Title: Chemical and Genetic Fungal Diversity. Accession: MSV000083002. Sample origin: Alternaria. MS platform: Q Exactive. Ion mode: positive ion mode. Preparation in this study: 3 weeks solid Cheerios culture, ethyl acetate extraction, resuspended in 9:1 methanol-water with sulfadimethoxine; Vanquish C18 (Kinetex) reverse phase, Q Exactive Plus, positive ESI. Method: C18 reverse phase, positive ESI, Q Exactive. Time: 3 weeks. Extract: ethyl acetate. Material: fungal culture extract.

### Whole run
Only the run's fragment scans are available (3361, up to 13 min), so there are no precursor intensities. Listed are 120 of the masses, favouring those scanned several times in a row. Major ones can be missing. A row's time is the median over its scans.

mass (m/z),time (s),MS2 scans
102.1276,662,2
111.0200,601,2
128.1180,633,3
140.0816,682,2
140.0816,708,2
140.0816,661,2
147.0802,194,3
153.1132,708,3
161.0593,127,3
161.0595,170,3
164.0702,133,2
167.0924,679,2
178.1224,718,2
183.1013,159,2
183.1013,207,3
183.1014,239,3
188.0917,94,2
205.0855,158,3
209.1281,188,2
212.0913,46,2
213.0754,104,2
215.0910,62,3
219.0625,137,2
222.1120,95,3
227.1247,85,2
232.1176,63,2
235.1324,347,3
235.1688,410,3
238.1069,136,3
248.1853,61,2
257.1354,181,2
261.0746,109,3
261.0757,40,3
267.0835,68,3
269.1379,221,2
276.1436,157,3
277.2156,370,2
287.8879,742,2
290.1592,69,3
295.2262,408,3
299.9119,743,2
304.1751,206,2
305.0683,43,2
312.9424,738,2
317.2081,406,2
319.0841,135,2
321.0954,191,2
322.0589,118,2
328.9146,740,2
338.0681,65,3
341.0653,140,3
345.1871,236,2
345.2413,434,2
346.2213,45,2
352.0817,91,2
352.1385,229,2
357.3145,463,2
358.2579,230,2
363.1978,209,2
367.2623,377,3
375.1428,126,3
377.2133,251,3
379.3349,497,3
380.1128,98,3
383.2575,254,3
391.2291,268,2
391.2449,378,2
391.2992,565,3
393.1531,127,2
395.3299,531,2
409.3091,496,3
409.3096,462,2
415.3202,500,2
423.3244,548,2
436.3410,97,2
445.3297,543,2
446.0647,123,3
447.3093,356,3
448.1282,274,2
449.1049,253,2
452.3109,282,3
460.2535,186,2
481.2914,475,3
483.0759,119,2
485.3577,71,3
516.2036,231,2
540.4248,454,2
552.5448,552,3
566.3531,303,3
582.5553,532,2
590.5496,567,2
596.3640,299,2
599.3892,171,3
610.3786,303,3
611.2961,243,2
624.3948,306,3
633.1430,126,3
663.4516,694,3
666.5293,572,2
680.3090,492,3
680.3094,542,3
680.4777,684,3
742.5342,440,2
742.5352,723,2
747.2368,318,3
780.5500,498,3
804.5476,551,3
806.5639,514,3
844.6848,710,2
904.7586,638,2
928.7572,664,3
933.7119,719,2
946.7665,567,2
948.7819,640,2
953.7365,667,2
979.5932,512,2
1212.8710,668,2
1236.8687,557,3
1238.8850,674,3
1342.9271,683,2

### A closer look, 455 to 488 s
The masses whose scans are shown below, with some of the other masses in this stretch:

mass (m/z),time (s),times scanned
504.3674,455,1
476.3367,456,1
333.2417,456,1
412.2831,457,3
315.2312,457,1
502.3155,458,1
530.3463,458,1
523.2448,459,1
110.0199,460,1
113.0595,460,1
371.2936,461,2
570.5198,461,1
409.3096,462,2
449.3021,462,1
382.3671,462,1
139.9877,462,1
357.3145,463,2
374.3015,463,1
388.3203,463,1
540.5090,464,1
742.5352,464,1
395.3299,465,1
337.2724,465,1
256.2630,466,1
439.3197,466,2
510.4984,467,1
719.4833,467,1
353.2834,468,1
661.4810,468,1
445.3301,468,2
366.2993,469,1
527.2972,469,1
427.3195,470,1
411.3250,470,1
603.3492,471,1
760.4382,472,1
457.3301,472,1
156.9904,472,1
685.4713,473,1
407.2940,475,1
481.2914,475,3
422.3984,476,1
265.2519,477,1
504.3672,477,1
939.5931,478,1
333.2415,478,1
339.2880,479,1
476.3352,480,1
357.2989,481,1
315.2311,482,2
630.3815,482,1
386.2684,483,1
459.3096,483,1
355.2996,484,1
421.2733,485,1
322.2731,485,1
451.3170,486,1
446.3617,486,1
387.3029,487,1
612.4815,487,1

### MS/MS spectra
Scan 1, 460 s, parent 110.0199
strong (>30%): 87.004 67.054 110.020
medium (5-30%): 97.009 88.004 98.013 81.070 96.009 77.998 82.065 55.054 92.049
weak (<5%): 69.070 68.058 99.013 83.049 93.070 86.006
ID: Likely inorganic or metal-containing ion. This scan alone may not settle the call.

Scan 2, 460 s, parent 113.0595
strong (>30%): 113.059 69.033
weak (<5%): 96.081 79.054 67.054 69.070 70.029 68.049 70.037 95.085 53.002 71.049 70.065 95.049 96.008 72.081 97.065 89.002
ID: [M+H-H2O]+ of C6H10O3; best candidate, uncertain: (Hydroxyethyl)methacrylate, C=C(C)C(=O)OCCO.
Structure candidates for C6H10O3 [M+H-H2O]+, most likely first:
(Hydroxyethyl)methacrylate, C=C(C)C(=O)OCCO (67%)
not listed (33%)

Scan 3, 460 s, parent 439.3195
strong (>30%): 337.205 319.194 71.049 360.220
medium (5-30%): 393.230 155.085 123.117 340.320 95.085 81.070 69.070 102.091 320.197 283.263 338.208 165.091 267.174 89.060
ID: Tentative composition C29H43O3+. This scan alone may not settle the call. Much of the strong signal is not assigned to this ion.

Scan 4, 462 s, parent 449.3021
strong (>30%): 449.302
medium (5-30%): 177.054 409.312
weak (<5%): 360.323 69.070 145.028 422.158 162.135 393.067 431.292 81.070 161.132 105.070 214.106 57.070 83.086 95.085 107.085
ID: The ion is C28H42NaO3+. This ion alone may not settle the call.

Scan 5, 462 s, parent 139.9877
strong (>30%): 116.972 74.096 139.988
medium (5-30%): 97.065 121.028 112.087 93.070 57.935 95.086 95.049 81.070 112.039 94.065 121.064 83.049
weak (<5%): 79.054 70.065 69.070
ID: No confident formula. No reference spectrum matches.

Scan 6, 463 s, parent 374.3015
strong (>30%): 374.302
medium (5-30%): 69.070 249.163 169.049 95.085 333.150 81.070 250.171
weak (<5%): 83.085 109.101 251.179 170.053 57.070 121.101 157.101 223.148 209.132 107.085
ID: The ion is C22H41NNaO2+. This ion alone may not settle the call.

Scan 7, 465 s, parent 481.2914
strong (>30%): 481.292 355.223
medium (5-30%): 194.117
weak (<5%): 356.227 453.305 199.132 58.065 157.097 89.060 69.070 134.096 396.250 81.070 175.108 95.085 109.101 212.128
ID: Ion C28H42NaO5+, likely [M+Na]+ of C28H42O5; structure open.

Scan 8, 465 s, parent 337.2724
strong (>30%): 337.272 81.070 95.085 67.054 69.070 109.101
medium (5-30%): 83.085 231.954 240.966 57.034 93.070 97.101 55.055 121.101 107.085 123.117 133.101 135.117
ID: Tentatively the lipid MG 18:2 (C21H38O4, [M+H-H2O]+).

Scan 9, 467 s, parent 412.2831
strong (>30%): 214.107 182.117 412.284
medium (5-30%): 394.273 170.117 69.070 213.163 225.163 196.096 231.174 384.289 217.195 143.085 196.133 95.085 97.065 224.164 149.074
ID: Precursor loses H2O to 394.273. The ion is C26H38NO3+. Class: Prenol lipids.

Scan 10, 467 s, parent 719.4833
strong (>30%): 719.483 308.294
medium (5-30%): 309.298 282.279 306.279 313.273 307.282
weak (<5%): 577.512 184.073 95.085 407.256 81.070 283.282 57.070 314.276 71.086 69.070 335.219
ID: Small ions: 95.085 C7H11+, 81.070 C6H9+, 71.086 C5H11+, 69.070 C5H9+, 57.070 C4H9+. No confident formula. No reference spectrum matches.

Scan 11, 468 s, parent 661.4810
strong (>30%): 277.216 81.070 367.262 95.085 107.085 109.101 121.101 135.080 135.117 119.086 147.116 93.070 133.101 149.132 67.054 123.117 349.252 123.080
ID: Small ions: 121.101 C9H13+, 109.101 C8H13+, 107.085 C8H11+, 95.085 C7H11+, 81.070 C6H9+. Candidate ion formulas, none certain: C43H65O5+, score 0.75. Top candidate: [M+H]+ of C43H64O5. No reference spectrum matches.

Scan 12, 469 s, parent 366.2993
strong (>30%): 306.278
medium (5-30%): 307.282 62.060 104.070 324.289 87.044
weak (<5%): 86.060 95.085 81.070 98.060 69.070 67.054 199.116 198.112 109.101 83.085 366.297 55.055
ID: Precursor loses C2H4O2 to 306.278. Ion C22H40NO3+, likely [M+H]+ of C22H39NO3; structure open.
Structure candidates for C22H39NO3 [M+H]+, most likely first:
CCCCCC=CCC=CCCCCCCCC(=O)NCCOC(C)=O (in silico) (22%)
not listed (78%)

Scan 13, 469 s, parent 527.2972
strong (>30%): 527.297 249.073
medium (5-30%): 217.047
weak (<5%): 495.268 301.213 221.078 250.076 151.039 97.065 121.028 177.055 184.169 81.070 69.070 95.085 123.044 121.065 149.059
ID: Tentative composition C29H44NaO7+.

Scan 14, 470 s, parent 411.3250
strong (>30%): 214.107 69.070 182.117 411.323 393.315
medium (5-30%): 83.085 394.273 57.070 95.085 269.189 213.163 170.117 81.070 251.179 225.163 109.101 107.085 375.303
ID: Precursor loses H2O to 393.315, 2 H2O to 375.303. The ion is C28H43O2+. This scan alone may not settle the call.

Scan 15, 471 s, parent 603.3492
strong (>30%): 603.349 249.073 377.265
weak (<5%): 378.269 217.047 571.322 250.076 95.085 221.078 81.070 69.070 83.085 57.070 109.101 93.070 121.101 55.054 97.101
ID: Tentative composition C32H52NaO9+.

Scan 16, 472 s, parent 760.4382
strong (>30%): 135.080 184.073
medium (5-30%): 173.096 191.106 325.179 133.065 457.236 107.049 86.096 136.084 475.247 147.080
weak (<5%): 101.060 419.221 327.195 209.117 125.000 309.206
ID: Small ions: 135.080 C9H11O+, 107.049 C7H7O+, 86.096 C5H12N+. No confident formula. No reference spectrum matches.

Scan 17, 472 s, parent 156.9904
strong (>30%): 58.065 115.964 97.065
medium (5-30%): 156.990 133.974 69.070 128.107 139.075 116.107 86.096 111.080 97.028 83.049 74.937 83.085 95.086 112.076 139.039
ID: No confident formula. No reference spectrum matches.

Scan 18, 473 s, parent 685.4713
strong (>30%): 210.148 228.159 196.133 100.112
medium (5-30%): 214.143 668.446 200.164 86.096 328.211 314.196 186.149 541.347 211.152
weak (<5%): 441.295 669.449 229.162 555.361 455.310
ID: Precursor loses NH3 to 668.446. Ion C35H65N4O9+, likely [M+NH4]+ of C35H61N3O9; structure open.
Structure candidates for C35H61N3O9 [M+NH4]+, most likely first:
Enniatin A1, CCC(C)C1C(=O)OC(C(C)C)C(=O)N(C)C(C(C)CC)C(=O)OC(C(C)C)C(=O)N(C)C(C(C)C)C(=O)OC(C(C)C)C(=O)N1C (10%)
CCC(C)C1C(=O)OC(C(C)C)C(=O)N(C)C(CC(C)C)C(=O)OC(C(C)C)C(=O)N(C)C(C(C)C)C(=O)OC(C(C)C)C(=O)N1C (3%)
not listed (87%)

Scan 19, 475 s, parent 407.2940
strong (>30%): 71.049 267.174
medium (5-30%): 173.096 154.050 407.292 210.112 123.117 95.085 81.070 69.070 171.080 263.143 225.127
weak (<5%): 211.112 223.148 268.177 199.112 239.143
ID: The ion is C28H39O2+. This scan alone may not settle the call.

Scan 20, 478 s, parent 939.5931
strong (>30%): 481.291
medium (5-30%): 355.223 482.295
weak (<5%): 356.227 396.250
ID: This mass peaks at the same time as that of scan 7, and together they fit one molecule, C28H42O5, as [M+Na]+ there and [2M+Na]+ here. The ion is then C56H84NaO10+.

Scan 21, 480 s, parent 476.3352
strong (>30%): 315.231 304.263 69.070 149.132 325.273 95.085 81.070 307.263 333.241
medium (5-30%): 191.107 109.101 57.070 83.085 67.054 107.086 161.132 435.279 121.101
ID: Tentative composition C28H46NO5+.

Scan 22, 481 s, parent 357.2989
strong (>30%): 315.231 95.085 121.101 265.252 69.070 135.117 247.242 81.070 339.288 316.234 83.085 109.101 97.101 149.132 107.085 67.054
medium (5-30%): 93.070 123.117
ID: Precursor loses H2O to 339.288. The ion is C21H41O4+.

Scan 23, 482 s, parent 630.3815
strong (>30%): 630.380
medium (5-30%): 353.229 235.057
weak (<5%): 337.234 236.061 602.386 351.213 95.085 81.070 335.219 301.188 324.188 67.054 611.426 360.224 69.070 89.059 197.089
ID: Precursor loses CO to 602.386. Ion C31H53N5NaO7+, likely [M+Na]+ of C31H53N5O7; structure open. This scan alone may not settle the call.

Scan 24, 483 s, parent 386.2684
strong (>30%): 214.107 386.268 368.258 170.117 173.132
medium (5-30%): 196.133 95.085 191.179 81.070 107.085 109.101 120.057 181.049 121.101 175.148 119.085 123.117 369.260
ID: Precursor loses H2O to 368.258. Ion C24H36NO3+, likely [M+H]+ of C24H35NO3; structure open.

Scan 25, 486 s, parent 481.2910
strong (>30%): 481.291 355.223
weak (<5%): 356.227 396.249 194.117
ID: Ion C28H42NaO5+, likely [M+Na]+ of C28H42O5; structure open.

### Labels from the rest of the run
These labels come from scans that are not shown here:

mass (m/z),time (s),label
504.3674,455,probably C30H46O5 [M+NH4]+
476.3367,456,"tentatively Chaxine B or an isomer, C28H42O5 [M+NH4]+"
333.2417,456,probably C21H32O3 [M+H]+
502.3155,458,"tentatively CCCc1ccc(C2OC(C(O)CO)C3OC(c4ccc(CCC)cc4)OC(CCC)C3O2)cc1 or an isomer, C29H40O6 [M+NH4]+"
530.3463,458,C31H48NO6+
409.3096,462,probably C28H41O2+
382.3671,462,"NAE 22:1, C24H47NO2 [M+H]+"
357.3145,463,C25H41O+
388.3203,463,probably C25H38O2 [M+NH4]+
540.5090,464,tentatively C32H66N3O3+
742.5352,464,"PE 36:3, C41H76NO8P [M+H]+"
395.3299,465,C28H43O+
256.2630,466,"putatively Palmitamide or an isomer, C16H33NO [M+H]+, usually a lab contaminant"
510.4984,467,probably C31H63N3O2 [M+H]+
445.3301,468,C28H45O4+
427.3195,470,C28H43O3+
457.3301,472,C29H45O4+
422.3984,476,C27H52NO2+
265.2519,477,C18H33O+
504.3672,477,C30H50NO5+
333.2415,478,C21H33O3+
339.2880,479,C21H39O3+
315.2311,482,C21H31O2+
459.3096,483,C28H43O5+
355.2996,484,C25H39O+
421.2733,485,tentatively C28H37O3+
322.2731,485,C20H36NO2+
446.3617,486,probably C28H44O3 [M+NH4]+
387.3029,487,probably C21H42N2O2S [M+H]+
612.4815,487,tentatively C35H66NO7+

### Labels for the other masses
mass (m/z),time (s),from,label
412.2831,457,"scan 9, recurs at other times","C26H38NO3+ (perhaps background, or a peak's tail)"
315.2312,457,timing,probably [M+H-H2O]+ of the molecule that gives 333.2417 (C21H32O3)
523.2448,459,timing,probably [M+K]+ of the molecule that gives 502.3155 (C29H40O6)
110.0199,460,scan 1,probably an inorganic or metal-containing ion
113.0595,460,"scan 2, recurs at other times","tentatively (Hydroxyethyl)methacrylate, C6H10O3 [M+H-H2O]+, usually a lab contaminant (perhaps background, or a peak's tail)"
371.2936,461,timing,probably [M+H]+ of the molecule that gives 388.3203 (C25H38O2)
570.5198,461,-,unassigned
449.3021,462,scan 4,probably C28H42NaO3+
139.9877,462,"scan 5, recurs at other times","unassigned (perhaps background, or a peak's tail)"
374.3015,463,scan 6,probably C22H41NNaO2+
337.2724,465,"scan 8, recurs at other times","tentatively MG 18:2, C21H38O4 [M+H-H2O]+ (perhaps background, or a peak's tail)"
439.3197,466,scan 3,tentatively C29H43O3+ (the spectrum may be mixed)
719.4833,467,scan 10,unassigned
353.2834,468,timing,probably [M+H-H2O]+ of the molecule that gives 388.3203 (C25H38O2)
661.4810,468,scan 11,unassigned
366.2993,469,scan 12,probably C22H39NO3 [M+H]+
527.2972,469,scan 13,tentatively C29H44NaO7+
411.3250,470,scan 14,probably C28H43O2+
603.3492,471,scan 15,tentatively C32H52NaO9+
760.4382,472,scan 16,unassigned
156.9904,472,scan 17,unassigned
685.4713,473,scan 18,probably C35H61N3O9 [M+NH4]+
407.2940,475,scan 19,probably C28H39O2+
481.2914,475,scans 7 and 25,probably C28H42O5 [M+Na]+
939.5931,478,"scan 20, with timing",probably [2M+Na]+ of the molecule that gives 481.2914 (C28H42O5)
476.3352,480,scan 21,tentatively C28H46NO5+
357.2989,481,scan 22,C21H41O4+
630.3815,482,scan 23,probably C31H53N5O7 [M+Na]+
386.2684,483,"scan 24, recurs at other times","probably C24H35NO3 [M+H]+ (perhaps background, or a peak's tail)"
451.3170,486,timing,probably [M+Na]+ of the molecule that gives 446.3617 (C28H44O3)

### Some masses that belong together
- At 456 s, 2 masses probably come from one molecule, C21H32O3: 333.2417 [M+H]+ and 315.2312 [M+H-H2O]+.
- At 458 s, 2 masses probably come from one molecule, tentatively CCCc1ccc(C2OC(C(O)CO)C3OC(c4ccc(CCC)cc4)OC(CCC)C3O2)cc1 or an isomer (C29H40O6): 502.3155 [M+NH4]+ and 523.2448 [M+K]+.
- At 463 s, 3 masses probably come from one molecule, C25H38O2: 388.3203 [M+NH4]+, 371.2936 [M+H]+ and 353.2834 [M+H-H2O]+.
- At 475 s, 2 masses probably come from one molecule, C28H42O5: 481.2914 [M+Na]+ and 939.5931 [2M+Na]+.
- At 486 s, 2 masses probably come from one molecule, C28H44O3: 446.3617 [M+NH4]+ and 451.3170 [M+Na]+.